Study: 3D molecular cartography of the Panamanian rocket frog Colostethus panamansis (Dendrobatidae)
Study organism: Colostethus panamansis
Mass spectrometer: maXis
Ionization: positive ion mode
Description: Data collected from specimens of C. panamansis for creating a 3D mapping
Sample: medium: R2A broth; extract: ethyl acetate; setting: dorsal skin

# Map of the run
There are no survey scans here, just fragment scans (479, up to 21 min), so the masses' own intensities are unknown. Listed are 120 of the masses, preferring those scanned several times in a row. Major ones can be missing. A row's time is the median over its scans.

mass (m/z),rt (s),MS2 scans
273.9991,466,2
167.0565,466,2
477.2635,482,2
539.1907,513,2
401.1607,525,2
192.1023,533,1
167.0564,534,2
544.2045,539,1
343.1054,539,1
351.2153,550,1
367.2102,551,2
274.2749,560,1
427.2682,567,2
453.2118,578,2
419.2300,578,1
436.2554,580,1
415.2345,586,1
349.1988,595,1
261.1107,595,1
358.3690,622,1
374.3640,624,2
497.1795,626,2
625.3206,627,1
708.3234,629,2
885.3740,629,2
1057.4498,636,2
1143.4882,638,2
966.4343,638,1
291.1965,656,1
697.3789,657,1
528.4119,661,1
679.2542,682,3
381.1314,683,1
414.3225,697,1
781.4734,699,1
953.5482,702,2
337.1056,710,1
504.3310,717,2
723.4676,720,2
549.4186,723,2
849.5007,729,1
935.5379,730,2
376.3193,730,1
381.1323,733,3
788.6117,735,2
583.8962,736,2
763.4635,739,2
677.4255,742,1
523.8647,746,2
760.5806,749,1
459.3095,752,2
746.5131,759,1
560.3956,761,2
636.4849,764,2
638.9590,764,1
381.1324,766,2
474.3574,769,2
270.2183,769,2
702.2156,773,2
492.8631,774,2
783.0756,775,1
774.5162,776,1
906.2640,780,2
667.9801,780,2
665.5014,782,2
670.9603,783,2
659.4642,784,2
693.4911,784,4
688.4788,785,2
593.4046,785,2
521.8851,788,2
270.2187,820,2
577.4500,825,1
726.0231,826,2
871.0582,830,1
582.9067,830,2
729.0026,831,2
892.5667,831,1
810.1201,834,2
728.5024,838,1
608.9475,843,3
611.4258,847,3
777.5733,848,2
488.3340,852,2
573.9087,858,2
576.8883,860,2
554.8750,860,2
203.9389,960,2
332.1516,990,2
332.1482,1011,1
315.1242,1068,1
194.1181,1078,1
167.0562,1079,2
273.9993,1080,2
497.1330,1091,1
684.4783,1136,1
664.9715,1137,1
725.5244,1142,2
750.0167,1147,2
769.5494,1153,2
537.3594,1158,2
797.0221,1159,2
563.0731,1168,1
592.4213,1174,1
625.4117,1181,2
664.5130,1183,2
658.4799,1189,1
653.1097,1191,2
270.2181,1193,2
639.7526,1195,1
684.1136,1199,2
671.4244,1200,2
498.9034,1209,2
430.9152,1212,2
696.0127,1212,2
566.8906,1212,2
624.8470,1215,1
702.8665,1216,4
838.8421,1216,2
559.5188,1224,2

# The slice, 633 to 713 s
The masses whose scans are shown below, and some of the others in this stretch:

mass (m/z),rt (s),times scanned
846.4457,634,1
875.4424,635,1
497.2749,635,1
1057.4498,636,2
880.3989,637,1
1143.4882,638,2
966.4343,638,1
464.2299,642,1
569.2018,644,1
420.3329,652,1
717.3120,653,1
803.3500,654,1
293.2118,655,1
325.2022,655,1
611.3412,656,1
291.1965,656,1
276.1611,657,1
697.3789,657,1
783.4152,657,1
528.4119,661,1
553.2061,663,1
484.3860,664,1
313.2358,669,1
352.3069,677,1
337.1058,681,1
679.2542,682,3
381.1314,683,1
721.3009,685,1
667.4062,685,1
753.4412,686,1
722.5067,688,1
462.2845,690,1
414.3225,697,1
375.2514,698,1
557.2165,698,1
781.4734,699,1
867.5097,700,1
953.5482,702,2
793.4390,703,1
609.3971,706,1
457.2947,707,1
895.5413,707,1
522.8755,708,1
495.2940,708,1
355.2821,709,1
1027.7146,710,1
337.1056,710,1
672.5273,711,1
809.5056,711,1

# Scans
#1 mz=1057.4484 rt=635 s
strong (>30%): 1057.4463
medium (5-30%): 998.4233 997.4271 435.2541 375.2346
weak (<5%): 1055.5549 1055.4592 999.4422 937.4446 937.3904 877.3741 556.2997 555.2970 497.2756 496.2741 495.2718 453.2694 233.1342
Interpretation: Neutral losses: C2H4O2 to 997.4271.

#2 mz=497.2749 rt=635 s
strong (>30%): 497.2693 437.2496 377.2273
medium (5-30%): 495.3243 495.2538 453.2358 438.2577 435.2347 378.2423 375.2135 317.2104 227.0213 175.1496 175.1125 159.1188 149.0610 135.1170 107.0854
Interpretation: Neutral losses: C2H4O2 to 437.2496, C6H12O6 to 317.2104.

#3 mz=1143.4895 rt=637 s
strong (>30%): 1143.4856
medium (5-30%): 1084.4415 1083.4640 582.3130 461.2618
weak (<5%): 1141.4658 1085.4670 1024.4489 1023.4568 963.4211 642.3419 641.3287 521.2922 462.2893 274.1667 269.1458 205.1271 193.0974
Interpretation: Neutral losses: C2H4O2 to 1083.4640, C6H12O6 to 963.4211.

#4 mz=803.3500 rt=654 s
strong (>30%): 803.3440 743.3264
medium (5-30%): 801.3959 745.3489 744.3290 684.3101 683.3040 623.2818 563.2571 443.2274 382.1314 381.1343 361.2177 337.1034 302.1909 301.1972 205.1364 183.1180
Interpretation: Neutral losses: C2H4O2 to 743.3264, C6H12O6 to 623.2818.

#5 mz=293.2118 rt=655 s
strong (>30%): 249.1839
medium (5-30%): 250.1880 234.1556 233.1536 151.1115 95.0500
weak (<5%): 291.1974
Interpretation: Formula candidates: C18H29O3+ 0.50.

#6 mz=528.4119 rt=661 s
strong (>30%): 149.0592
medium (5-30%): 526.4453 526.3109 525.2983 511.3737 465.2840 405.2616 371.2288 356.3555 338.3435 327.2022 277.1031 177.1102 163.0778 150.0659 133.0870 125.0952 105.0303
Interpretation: Likely formula C26H54O9 ([M+NH4]+, ion C26H58NO9+).
Structure candidates for C26H54O9 [M+NH4]+, most likely first:
- CCCCCCCCCCOCCOCCOCCOCCOCCOCCOCCOCCO: 0.45
- none of these: 0.55
Peaks:
- 125.0952: C8H13O+
- 133.0870: C6H13O3+
- 149.0592: C9H9O2+
- 177.1102: C8H17O4+
- 327.2022: C14H31O8+
- 371.2288: C16H35O9+ (loss of C10H23N)

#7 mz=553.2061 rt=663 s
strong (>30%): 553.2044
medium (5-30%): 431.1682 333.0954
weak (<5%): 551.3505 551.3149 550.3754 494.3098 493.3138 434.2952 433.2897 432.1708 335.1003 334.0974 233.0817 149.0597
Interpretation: Likely formula C28H34O10 ([M+Na]+, ion C28H34NaO10+).
Structure candidates for C28H34O10 [M+Na]+, most likely first:
- bis[2-(2-benzoyloxyethoxy)ethyl] hexanedioate, O=C(CCCCC(=O)OCCOCCOC(=O)c1ccccc1)OCCOCCOC(=O)c1ccccc1: 0.07
- O=C(CCC(=O)OCCOCCOC(=O)c1ccccc1)OCCCOCCCOC(=O)c1ccccc1 (in silico): 0.04
- none of these: 0.89
Peaks:
- 149.0597: C9H9O2+
- 233.0817: C13H13O4+
- 553.2044: precursor

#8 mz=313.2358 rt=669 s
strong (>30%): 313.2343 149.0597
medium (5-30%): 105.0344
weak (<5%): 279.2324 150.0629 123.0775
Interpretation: Best ion formula, uncertain: C18H33O4+. The call may need more than this one scan.
Peaks:
- 105.0344: C7H5O+
- 149.0597: C9H9O2+
- 313.2343: precursor

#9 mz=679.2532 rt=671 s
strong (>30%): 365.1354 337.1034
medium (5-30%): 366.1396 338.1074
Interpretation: Formula candidates: C40H39O10+ 0.13.

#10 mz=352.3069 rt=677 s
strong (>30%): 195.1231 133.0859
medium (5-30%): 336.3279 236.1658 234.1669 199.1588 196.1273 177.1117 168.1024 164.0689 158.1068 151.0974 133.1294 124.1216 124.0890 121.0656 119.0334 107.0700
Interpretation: Likely 2-[2-[2-(2-decoxyethoxy)ethoxy]ethoxy]ethanol, CCCCCCCCCCOCCOCCOCCOCCO or a close isomer (C18H38O5, [M+NH4]+).
Peaks:
- 107.0700: C4H11O3+
- 119.0334: C4H7O4+
- 121.0656: C8H9O+
- 151.0974: C6H15O4+
- 195.1231: C8H19O5+ (loss of C10H23N)

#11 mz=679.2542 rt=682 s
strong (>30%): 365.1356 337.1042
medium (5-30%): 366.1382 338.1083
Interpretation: Formula candidates: C40H39O10+ 0.15.

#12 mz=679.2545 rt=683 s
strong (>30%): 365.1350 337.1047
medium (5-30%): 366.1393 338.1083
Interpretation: Formula candidates: C40H39O10+ 0.14.

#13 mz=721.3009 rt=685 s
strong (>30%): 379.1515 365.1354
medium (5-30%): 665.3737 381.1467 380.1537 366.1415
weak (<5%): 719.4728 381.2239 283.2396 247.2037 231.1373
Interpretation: Formula candidates: C43H45O10+ 0.12.

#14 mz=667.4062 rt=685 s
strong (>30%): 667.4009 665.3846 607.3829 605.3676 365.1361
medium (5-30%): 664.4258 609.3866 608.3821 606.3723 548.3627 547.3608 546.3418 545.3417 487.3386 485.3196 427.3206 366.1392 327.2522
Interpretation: Neutral losses: C2H4O2 to 607.3829, C6H12O6 to 487.3386.

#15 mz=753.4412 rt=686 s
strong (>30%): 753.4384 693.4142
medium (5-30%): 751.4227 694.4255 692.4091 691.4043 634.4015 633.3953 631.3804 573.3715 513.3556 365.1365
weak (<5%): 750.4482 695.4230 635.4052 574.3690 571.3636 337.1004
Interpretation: Neutral losses: C2H4O2 to 693.4142, C6H12O6 to 573.3715.

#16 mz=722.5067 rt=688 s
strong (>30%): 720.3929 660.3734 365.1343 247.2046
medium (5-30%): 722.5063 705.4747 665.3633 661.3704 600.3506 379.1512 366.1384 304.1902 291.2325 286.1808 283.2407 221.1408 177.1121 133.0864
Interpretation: Best ion formula, uncertain: C37H72NO12+. A better scan would help confirm this.

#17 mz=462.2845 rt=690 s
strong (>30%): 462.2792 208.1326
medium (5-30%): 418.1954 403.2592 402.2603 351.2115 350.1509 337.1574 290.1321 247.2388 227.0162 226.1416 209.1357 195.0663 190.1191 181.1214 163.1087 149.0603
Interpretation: Neutral losses: C2H4O2 to 402.2603.

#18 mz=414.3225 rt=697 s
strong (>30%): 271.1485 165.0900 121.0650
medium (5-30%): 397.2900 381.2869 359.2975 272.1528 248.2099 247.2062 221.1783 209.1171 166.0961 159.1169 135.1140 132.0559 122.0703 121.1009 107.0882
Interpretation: Best ion formula, uncertain: C23H44NO5+. A better scan would help confirm this.
Peaks:
- 121.0650: C8H9O+
- 121.1009: C9H13+
- 159.1169: C12H15+
- 165.0900: C10H13O2+
- 209.1171: C12H17O3+

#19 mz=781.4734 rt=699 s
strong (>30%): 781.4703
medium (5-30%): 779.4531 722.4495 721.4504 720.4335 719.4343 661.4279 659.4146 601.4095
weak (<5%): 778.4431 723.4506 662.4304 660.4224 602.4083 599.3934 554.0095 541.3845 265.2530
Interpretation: Neutral losses: C2H4O2 to 721.4504, C6H12O6 to 601.4095.

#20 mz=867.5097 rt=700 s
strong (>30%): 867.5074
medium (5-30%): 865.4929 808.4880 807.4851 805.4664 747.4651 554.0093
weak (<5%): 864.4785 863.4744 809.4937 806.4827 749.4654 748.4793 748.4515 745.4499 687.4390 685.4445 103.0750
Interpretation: Neutral losses: C2H4O2 to 807.4851, C6H12O6 to 687.4390.

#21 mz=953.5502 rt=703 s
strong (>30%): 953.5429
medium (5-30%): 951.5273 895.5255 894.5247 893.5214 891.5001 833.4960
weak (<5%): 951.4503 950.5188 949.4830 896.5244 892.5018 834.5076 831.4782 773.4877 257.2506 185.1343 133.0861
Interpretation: Neutral losses: C2H4O2 to 893.5214, C6H12O6 to 773.4877.

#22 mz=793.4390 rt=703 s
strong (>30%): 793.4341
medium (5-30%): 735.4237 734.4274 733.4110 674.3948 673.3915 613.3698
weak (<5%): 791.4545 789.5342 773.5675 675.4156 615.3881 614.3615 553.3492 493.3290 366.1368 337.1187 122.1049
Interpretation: Neutral losses: C2H4O2 to 733.4110, C6H12O6 to 613.3698.

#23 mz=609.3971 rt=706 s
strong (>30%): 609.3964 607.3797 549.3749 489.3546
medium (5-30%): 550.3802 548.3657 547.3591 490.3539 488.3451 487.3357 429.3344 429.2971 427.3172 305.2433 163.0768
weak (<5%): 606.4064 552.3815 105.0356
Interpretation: Best ion formula, uncertain: C32H58NaO9+.
Peaks:
- 163.0768: C10H11O2+
- 305.2433: C18H34NaO2+
- 427.3172: C26H44NaO3+ (loss of C6H14O6)
- 429.2971: C25H42NaO4+ (loss of C7H16O5)
- 429.3344: C26H46NaO3+ (loss of C6H12O6)
- 487.3357: C28H48NaO5+ (loss of C4H10O4)
- 549.3749: C30H54NaO7+ (loss of C2H4O2)
- 609.3964: precursor

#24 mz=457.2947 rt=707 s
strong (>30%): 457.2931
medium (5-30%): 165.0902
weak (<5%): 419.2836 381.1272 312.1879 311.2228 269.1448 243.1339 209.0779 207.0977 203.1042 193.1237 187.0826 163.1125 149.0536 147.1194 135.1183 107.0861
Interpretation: Low-mass fragments fit 135.1183 C10H15+, 107.0861 C8H11+.

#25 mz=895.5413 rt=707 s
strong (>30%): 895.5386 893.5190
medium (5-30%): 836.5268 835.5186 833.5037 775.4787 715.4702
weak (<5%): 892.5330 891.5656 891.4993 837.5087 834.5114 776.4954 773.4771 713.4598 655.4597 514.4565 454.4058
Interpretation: Neutral losses: C2H4O2 to 835.5186, C6H12O6 to 715.4702.

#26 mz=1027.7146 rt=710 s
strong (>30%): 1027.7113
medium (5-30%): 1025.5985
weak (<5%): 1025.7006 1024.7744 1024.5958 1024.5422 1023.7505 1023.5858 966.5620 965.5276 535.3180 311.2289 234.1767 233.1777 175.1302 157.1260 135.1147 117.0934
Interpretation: Best ion formula, uncertain: C51H104NaO18+. This ion alone may not settle the call.

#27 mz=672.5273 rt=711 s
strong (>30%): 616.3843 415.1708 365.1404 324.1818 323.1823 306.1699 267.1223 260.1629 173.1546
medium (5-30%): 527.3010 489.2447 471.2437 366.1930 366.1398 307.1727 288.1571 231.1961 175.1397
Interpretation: Formula candidates: C38H75NO6P+ 0.16.

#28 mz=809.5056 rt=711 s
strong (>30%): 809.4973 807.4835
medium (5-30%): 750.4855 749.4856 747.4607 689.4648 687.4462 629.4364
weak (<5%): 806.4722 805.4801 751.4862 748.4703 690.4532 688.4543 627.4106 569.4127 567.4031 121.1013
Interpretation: Neutral losses: C2H4O2 to 749.4856, C6H12O6 to 629.4364.

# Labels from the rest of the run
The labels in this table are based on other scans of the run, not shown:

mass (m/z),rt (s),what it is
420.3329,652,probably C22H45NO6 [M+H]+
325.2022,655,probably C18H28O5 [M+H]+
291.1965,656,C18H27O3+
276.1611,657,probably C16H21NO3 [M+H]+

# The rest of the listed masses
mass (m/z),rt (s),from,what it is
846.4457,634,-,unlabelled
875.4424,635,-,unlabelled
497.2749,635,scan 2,unlabelled
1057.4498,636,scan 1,unlabelled
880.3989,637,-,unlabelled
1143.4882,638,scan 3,unlabelled
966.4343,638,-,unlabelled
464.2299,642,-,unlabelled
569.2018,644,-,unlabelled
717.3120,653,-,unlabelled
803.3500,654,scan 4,unlabelled
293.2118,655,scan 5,unlabelled
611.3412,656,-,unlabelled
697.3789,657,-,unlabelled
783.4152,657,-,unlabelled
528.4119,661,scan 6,probably C26H54O9 [M+NH4]+
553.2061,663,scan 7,probably C28H34O10 [M+Na]+
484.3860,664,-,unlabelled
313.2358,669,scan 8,tentatively C18H33O4+
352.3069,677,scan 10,"likely 2-[2-[2-(2-decoxyethoxy)ethoxy]ethoxy]ethanol or an isomer, C18H38O5 [M+NH4]+, usually a lab contaminant"
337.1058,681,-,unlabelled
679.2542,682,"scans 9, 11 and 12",unlabelled
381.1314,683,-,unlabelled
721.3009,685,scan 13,unlabelled
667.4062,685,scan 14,unlabelled
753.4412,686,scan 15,unlabelled
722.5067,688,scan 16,tentatively C37H72NO12+
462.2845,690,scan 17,unlabelled
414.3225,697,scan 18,tentatively C23H44NO5+
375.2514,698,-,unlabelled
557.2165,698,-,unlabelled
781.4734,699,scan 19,unlabelled
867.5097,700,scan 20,unlabelled
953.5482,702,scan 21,unlabelled
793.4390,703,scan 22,unlabelled
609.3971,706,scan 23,tentatively C32H58NaO9+
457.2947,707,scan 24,unlabelled
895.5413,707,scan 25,unlabelled
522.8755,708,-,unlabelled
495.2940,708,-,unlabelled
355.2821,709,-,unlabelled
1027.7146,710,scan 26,tentatively C51H104NaO18+
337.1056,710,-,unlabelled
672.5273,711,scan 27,unlabelled
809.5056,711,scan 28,unlabelled